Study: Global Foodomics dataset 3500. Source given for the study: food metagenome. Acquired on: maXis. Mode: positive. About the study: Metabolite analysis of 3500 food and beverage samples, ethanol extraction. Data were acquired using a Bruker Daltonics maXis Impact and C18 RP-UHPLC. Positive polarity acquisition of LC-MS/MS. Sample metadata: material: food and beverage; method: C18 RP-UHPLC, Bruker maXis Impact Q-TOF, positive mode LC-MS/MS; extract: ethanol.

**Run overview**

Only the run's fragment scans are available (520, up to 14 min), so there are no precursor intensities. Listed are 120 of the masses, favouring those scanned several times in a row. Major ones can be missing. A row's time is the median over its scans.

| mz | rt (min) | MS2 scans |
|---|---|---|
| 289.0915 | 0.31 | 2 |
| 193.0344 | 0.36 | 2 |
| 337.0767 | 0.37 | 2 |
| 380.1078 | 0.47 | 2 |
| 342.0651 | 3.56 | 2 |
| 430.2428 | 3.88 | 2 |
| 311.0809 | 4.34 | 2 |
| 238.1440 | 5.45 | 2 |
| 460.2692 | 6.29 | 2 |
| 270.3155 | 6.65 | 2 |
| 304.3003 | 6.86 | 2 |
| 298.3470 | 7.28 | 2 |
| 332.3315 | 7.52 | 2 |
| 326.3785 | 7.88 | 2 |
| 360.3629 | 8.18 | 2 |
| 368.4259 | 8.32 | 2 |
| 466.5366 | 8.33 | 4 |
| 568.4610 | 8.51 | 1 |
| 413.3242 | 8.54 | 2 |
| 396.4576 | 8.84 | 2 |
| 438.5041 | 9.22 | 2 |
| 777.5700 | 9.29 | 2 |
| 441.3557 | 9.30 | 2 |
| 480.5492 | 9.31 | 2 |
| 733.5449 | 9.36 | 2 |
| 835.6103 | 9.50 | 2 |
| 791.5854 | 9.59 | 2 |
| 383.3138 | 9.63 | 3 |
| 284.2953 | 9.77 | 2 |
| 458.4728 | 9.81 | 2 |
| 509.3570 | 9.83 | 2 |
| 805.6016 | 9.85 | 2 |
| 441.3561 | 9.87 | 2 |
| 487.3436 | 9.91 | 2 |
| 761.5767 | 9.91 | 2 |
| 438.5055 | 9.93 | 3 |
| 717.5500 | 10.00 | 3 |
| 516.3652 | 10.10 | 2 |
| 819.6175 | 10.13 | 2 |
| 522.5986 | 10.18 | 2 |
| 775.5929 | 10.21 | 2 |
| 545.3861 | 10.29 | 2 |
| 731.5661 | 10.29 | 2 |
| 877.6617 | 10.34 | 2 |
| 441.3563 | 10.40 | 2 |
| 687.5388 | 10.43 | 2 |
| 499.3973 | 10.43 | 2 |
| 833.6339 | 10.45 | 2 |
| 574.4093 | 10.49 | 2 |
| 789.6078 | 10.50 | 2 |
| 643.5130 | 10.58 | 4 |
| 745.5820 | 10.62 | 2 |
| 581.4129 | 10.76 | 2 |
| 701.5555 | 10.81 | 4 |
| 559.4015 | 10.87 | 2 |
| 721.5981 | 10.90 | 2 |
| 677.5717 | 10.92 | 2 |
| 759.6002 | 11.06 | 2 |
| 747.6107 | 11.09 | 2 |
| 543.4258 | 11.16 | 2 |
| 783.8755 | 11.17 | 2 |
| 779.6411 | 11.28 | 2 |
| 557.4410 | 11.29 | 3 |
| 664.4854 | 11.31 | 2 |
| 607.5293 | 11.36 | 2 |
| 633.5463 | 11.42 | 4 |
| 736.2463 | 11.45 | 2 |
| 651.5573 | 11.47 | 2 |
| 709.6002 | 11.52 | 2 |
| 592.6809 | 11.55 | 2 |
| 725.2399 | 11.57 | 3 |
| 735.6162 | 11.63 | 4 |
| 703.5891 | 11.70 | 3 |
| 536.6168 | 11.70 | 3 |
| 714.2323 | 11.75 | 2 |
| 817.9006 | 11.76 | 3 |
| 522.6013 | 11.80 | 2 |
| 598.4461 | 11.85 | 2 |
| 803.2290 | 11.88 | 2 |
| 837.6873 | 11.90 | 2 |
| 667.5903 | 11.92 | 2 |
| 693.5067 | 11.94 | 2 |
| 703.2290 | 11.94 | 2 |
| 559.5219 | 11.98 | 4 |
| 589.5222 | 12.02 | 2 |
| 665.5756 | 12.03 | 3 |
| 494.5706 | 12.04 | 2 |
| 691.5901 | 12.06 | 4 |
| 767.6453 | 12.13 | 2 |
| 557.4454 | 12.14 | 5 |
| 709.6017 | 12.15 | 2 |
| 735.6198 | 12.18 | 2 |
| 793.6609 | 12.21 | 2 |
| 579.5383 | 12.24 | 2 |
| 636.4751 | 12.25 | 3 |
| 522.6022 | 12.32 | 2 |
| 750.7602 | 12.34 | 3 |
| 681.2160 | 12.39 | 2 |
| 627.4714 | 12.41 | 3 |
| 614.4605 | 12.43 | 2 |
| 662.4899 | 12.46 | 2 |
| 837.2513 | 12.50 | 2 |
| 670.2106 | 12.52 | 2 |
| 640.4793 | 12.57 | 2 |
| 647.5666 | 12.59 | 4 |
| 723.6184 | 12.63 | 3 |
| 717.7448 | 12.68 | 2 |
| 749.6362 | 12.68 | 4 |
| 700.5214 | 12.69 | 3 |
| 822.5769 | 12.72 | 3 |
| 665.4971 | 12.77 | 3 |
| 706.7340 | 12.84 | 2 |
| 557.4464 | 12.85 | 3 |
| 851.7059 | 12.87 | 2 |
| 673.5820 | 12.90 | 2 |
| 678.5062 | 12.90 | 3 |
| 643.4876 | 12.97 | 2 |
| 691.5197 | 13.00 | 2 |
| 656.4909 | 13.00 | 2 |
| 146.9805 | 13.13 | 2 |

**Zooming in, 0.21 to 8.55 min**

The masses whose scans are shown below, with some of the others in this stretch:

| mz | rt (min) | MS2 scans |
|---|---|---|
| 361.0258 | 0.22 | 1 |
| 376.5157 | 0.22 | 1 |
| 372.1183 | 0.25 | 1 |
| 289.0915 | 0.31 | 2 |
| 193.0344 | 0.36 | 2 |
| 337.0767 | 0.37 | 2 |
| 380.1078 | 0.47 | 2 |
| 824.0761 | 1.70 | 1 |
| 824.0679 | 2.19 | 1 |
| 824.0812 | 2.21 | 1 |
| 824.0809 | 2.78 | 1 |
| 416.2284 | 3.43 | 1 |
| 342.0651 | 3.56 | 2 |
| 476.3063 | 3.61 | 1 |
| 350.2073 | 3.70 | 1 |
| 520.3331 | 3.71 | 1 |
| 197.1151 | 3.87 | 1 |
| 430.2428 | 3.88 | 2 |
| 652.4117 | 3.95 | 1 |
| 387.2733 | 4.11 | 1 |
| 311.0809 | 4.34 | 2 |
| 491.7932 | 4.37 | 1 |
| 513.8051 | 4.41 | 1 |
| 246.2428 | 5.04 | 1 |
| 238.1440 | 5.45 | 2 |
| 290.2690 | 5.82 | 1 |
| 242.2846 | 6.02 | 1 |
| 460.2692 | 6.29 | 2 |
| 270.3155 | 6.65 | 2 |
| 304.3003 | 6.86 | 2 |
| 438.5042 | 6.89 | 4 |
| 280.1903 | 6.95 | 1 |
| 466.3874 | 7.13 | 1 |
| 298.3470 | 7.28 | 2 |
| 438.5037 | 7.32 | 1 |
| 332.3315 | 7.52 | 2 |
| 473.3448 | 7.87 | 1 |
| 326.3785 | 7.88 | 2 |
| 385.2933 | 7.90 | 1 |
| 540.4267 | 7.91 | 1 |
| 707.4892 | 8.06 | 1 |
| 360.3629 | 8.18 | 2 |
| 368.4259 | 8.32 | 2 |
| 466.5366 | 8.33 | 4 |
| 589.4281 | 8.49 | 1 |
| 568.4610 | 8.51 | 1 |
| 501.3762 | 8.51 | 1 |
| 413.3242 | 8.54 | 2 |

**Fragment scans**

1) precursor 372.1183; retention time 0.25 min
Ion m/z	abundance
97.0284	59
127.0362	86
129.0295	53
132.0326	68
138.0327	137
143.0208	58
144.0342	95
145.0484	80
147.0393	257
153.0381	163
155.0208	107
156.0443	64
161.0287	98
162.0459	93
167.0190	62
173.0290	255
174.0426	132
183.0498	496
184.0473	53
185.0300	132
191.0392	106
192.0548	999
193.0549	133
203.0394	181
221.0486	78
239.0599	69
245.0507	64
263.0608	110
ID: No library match. Ranked ion formulas (unconfirmed): C16H20F2N3O3S+, score 0.31. Precursor loses C6H12O6 to 192.0548.

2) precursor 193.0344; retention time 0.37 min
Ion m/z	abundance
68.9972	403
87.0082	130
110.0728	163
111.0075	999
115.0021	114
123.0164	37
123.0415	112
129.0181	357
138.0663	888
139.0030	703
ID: [M+H]+ of C6H8O7, probably Citric acid, O=C(O)CC(O)(CC(=O)O)C(=O)O.
Peak formulas, by exact mass: 129.0181 = C5H5O4+ loss of CH2O2 + H2O; 115.0021 = C4H3O4+ loss of C2H6O3; 111.0075 = C5H3O3+; 87.0082 = C3H3O3+; 68.9972 = C3HO2+
Candidates for C6H8O7 [M+H]+, with the chance of each: Citric acid, O=C(O)CC(O)(CC(=O)O)C(=O)O 0.83; not listed 0.17

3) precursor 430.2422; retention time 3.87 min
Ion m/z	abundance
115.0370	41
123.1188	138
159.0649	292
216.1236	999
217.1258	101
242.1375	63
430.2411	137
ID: [M+H]+ of C21H35NO8, probably COC(=O)CCC(=O)OCCN1C(C)(C)CC(OC(=O)CCC(=O)OC)CC1(C)C. Class: Carboxylic acids and derivatives.
Peak formulas, by exact mass: 430.2411 = C21H36NO8+ precursor; 242.1375 = C12H20NO4+; 216.1236 = C10H18NO4+; 159.0649 = C7H11O4+ (piece *CCOC(=O)CCC(=O)OC)
Candidates for C21H35NO8 [M+H]+, with the chance of each: COC(=O)CCC(=O)OCCN1C(C)(C)CC(OC(=O)CCC(=O)OC)CC1(C)C 0.78; not listed 0.22

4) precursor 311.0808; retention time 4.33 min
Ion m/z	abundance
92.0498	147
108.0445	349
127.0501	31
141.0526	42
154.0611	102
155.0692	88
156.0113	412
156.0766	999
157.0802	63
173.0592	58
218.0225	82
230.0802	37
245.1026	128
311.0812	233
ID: [M+H]+ of C12H14N4O4S, probably Sulfadimethoxine, COc1cc(NS(=O)(=O)c2ccc(N)cc2)nc(OC)n1.
Peak formulas, by exact mass: 311.0812 = C12H15N4O4S+ precursor; 245.1026 = C12H13N4O2+ loss of H2O2S; 218.0225 = C6H8N3O4S+ (piece *S(=O)(=O)Nc1cc(OC)nc(OC)n1); 156.0766 = C6H10N3O2+ (piece *Nc1cc(OC)nc(OC)n1); 156.0113 = C6H6NO2S+ (piece *S(=O)(=O)c1ccc(N)cc1); 154.0611 = C6H8N3O2+ (piece *Nc1cc(OC)nc(OC)n1); 108.0445 = C6H6NO+; 92.0498 = C6H6N+ (piece *c1ccc(N)cc1)
Candidates for C12H14N4O4S [M+H]+, with the chance of each: Sulfadimethoxine, COc1cc(NS(=O)(=O)c2ccc(N)cc2)nc(OC)n1 0.79; sulphamoprine, COc1cc(OC)nc(NS(=O)(=O)c2ccc(N)cc2)n1 0.09; Sulfadoxine, COc1ncnc(NS(=O)(=O)c2ccc(N)cc2)c1OC 0.05; not listed 0.07

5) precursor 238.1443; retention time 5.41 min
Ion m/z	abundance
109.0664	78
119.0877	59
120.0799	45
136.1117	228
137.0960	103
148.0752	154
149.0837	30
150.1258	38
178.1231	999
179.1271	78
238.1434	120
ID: Ion C13H20NO3+, likely [M+H]+ of C13H19NO3; structure open.
Peak formulas, by exact mass: 238.1434 = C13H20NO3+ precursor; 178.1231 = C11H16NO+ loss of C2H4O2; 148.0752 = C9H10NO+ loss of C4H10O2; 137.0960 = C9H13O+; 136.1117 = C9H14N+; 120.0799 = C8H10N+

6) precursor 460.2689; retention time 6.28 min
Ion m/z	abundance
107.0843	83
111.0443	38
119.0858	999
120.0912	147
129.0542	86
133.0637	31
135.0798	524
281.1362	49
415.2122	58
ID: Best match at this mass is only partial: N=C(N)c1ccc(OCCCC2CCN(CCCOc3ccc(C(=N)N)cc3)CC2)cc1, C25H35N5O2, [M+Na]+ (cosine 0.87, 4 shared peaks). No formula scored well. By mass alone: 119.0858 C9H11+.

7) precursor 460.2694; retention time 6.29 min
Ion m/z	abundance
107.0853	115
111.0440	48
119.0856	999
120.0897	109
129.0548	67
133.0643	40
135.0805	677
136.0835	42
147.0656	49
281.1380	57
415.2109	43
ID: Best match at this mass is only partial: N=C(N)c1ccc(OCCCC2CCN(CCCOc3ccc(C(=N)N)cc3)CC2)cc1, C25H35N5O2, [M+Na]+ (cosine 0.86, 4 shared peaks). No formula scored well. By mass alone: 129.0548 C6H9O3+, 119.0856 C9H11+, 107.0853 C8H11+.

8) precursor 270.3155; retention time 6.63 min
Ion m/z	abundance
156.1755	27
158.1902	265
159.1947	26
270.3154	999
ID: [M]+ of C18H40N, probably Dimethyldioctylammonium, CCCCCCCC[N+](C)(C)CCCCCCCC. Class: Organonitrogen compounds.
Peak formulas, by exact mass: 270.3154 = C18H40N+ precursor; 158.1902 = C10H24N+; 156.1755 = C10H22N+
Candidates for C18H40N [M]+, with the chance of each: Dimethyldioctylammonium, CCCCCCCC[N+](C)(C)CCCCCCCC 0.83; not listed 0.17

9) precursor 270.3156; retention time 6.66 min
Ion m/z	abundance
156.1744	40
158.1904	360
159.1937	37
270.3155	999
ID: [M]+ of C18H40N, probably Dimethyldioctylammonium, CCCCCCCC[N+](C)(C)CCCCCCCC. Class: Organonitrogen compounds.
Peak formulas, by exact mass: 270.3155 = C18H40N+ precursor; 158.1904 = C10H24N+; 156.1744 = C10H22N+
Candidates for C18H40N [M]+, with the chance of each: Dimethyldioctylammonium, CCCCCCCC[N+](C)(C)CCCCCCCC 0.83; not listed 0.17

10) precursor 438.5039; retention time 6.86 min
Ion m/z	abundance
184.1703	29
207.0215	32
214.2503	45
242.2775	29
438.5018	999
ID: Ion formula probably C30H64N+.

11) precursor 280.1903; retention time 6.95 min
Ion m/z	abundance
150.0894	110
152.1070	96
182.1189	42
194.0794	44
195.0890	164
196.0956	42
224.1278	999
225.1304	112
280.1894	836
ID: Ion C16H26NO3+, likely [M+H]+ of C16H25NO3; structure open.
Peak formulas, by exact mass: 280.1894 = C16H26NO3+ precursor; 224.1278 = C12H18NO3+ loss of C4H8; 196.0956 = C10H14NO3+ loss of C6H12; 195.0890 = C10H13NO3+•; 152.1070 = C9H14NO+

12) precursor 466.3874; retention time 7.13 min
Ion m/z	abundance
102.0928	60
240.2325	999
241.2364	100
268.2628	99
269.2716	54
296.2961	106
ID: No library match. Ranked ion formulas (unconfirmed): C28H52NO4+, score 0.35.

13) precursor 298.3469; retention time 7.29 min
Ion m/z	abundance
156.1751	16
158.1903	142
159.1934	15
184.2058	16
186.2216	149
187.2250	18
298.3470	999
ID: The ion is C20H44N+. Class: Organonitrogen compounds.
Peak formulas, by exact mass: 298.3470 = C20H44N+ precursor; 186.2216 = C12H28N+; 184.2058 = C12H26N+; 158.1903 = C10H24N+; 156.1751 = C10H22N+

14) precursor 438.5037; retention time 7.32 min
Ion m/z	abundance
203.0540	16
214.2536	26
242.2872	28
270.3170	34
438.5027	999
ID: Ion formula probably C30H64N+.
Peak formulas, by exact mass: 438.5027 = C30H64N+ precursor; 270.3170 = C18H40N+; 214.2536 = C14H32N+
Candidates for C30H64N [M]+, with the chance of each: Dimethyl-ditetradecylammonium, CCCCCCCCCCCCCC[N+](C)(C)CCCCCCCCCCCCCC 0.11; dodecyl-hexadecyl-dimethylazanium, CCCCCCCCCCCCCCCC[N+](C)(C)CCCCCCCCCCCC 0.07; not listed 0.82

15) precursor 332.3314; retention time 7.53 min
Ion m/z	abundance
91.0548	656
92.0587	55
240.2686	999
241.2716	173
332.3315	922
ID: [M]+ of C23H42N: Benzyl-dimethyl-tetradecylammonium, CCCCCCCCCCCCCC[N+](C)(C)Cc1ccccc1, or an isomer much like it. Class: Benzene and substituted derivatives.
Peak formulas, by exact mass: 332.3315 = C23H42N+ precursor; 240.2686 = C16H34N+ loss of C7H8; 91.0548 = C7H7+

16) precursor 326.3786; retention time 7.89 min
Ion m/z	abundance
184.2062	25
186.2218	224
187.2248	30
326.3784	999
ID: [M]+ of C22H48N: Didecyl-dimethylammonium, CCCCCCCCCC[N+](C)(C)CCCCCCCCCC, or an isomer much like it. Class: Organonitrogen compounds.
Peak formulas, by exact mass: 326.3784 = C22H48N+ precursor; 186.2218 = C12H28N+; 184.2062 = C12H26N+

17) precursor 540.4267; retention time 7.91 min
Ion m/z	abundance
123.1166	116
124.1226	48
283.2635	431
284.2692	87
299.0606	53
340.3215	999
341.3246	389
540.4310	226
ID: Ion C31H58NO6+, likely [M+H]+ of C31H57NO6; structure open.
Peak formulas, by exact mass: 540.4310 = C31H58NO6+ precursor; 340.3215 = C21H42NO2+; 283.2635 = C18H35O2+; 123.1166 = C9H15+
Candidates for C31H57NO6 [M+H]+, with the chance of each: CCCCCCCCCCCCCCCC(=O)OCCN1C(C)(C)CC(OC(=O)CCC(=O)O)CC1(C)C (in silico) 0.23; not listed 0.77

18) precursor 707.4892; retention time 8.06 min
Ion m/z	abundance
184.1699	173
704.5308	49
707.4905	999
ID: Ion formula probably C35H72NaO12+. Another ion of the same compound would help confirm this.

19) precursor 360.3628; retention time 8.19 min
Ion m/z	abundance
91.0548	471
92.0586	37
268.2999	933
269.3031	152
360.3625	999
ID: [M]+ of C25H46N: Cetalkonium, CCCCCCCCCCCCCCCC[N+](C)(C)Cc1ccccc1, or an isomer much like it. Class: Benzene and substituted derivatives.
Peak formulas, by exact mass: 360.3625 = C25H46N+ precursor; 268.2999 = C18H38N+ loss of C7H8; 91.0548 = C7H7+

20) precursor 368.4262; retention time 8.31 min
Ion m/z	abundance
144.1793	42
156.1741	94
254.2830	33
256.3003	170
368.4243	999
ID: [M]+ of C25H54N, probably methyltrioctylammonium, CCCCCCCC[N+](C)(CCCCCCCC)CCCCCCCC. Class: Organonitrogen compounds.
Peak formulas, by exact mass: 368.4243 = C25H54N+ precursor; 256.3003 = C17H38N+; 254.2830 = C17H36N+; 156.1741 = C10H22N+
Candidates for C25H54N [M]+, with the chance of each: methyltrioctylammonium, CCCCCCCC[N+](C)(CCCCCCCC)CCCCCCCC 0.72; not listed 0.28

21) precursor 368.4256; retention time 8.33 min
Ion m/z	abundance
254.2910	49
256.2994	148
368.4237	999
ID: [M]+ of C25H54N; best candidate, uncertain: methyltrioctylammonium, CCCCCCCC[N+](C)(CCCCCCCC)CCCCCCCC. Class: Organonitrogen compounds. This scan alone may not settle the call.
Peak formulas, by exact mass: 368.4237 = C25H54N+ precursor; 256.2994 = C17H38N+
Candidates for C25H54N [M]+, with the chance of each: methyltrioctylammonium, CCCCCCCC[N+](C)(CCCCCCCC)CCCCCCCC 0.67; not listed 0.33

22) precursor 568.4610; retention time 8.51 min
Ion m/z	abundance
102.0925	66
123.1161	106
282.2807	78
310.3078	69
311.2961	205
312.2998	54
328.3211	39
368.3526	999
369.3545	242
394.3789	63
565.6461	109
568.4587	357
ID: Ion C33H62NO6+, likely [M+H]+ of C33H61NO6; structure open.
Peak formulas, by exact mass: 568.4587 = C33H62NO6+ precursor; 368.3526 = C23H46NO2+; 311.2961 = C20H39O2+; 282.2807 = C18H36NO+; 123.1161 = C9H15+
Candidates for C33H61NO6 [M+H]+, with the chance of each: CCCCCCCCCCCCCCCCCC(=O)OCCN1C(C)(C)CC(OC(=O)CCC(=O)O)CC1(C)C (in silico) 0.22; not listed 0.78

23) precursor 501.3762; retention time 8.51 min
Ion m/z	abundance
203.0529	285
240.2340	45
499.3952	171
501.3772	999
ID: Ion C26H54NaO7+, likely [M+Na]+ of C26H54O7; structure open. Another ion of the same compound would help confirm this.
Peak formulas, by exact mass: 501.3772 = C26H54NaO7+ precursor; 203.0529 = C6H12NaO6+

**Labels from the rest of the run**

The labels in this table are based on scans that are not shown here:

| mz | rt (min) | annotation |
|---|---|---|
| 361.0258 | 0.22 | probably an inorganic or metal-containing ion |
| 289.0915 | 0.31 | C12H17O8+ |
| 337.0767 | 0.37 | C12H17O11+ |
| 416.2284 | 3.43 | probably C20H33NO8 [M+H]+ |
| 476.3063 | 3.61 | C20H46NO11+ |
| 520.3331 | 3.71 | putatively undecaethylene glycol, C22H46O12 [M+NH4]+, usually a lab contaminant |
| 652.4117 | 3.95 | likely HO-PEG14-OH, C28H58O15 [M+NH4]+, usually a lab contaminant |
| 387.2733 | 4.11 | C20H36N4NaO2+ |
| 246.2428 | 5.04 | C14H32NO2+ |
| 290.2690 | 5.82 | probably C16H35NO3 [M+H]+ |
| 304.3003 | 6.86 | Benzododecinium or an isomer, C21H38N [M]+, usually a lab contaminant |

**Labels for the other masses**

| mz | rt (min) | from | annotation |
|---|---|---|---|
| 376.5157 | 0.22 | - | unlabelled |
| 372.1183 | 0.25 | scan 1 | unlabelled |
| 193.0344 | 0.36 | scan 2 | likely Citric acid, C6H8O7 [M+H]+ |
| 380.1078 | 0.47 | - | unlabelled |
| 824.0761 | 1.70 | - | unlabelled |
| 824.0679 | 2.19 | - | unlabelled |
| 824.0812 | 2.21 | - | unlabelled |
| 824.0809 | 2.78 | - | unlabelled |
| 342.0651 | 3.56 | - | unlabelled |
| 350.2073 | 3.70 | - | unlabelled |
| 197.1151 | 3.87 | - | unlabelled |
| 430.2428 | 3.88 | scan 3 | likely COC(=O)CCC(=O)OCCN1C(C)(C)CC(OC(=O)CCC(=O)OC)CC1(C)C, C21H35NO8 [M+H]+, usually a lab contaminant |
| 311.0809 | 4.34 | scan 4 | likely Sulfadimethoxine, C12H14N4O4S [M+H]+, often an added standard |
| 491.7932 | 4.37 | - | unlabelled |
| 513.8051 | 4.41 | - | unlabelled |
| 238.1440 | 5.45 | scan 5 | probably C13H19NO3 [M+H]+ |
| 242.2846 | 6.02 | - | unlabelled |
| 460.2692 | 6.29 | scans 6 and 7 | unlabelled |
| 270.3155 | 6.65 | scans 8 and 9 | likely Dimethyldioctylammonium, C18H40N [M]+, usually a lab contaminant |
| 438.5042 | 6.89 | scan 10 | tentatively C30H64N+ |
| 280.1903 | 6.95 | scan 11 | probably C16H25NO3 [M+H]+ |
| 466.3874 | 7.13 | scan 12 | unlabelled |
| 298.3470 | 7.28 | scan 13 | C20H44N+ |
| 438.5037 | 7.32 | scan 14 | tentatively C30H64N+ |
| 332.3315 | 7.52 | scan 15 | Benzyl-dimethyl-tetradecylammonium or an isomer, C23H42N [M]+, usually a lab contaminant |
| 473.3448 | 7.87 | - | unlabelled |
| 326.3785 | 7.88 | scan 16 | Didecyl-dimethylammonium or an isomer, C22H48N [M]+, usually a lab contaminant |
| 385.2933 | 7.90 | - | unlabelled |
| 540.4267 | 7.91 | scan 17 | probably C31H57NO6 [M+H]+ |
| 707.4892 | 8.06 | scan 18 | tentatively C35H72NaO12+ |
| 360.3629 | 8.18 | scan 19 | Cetalkonium or an isomer, C25H46N [M]+, usually a lab contaminant |
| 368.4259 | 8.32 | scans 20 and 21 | likely methyltrioctylammonium, C25H54N [M]+, usually a lab contaminant |
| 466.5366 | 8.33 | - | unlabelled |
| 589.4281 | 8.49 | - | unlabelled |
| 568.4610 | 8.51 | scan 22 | probably C33H61NO6 [M+H]+ |
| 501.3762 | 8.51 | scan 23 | probably C26H54O7 [M+Na]+ |
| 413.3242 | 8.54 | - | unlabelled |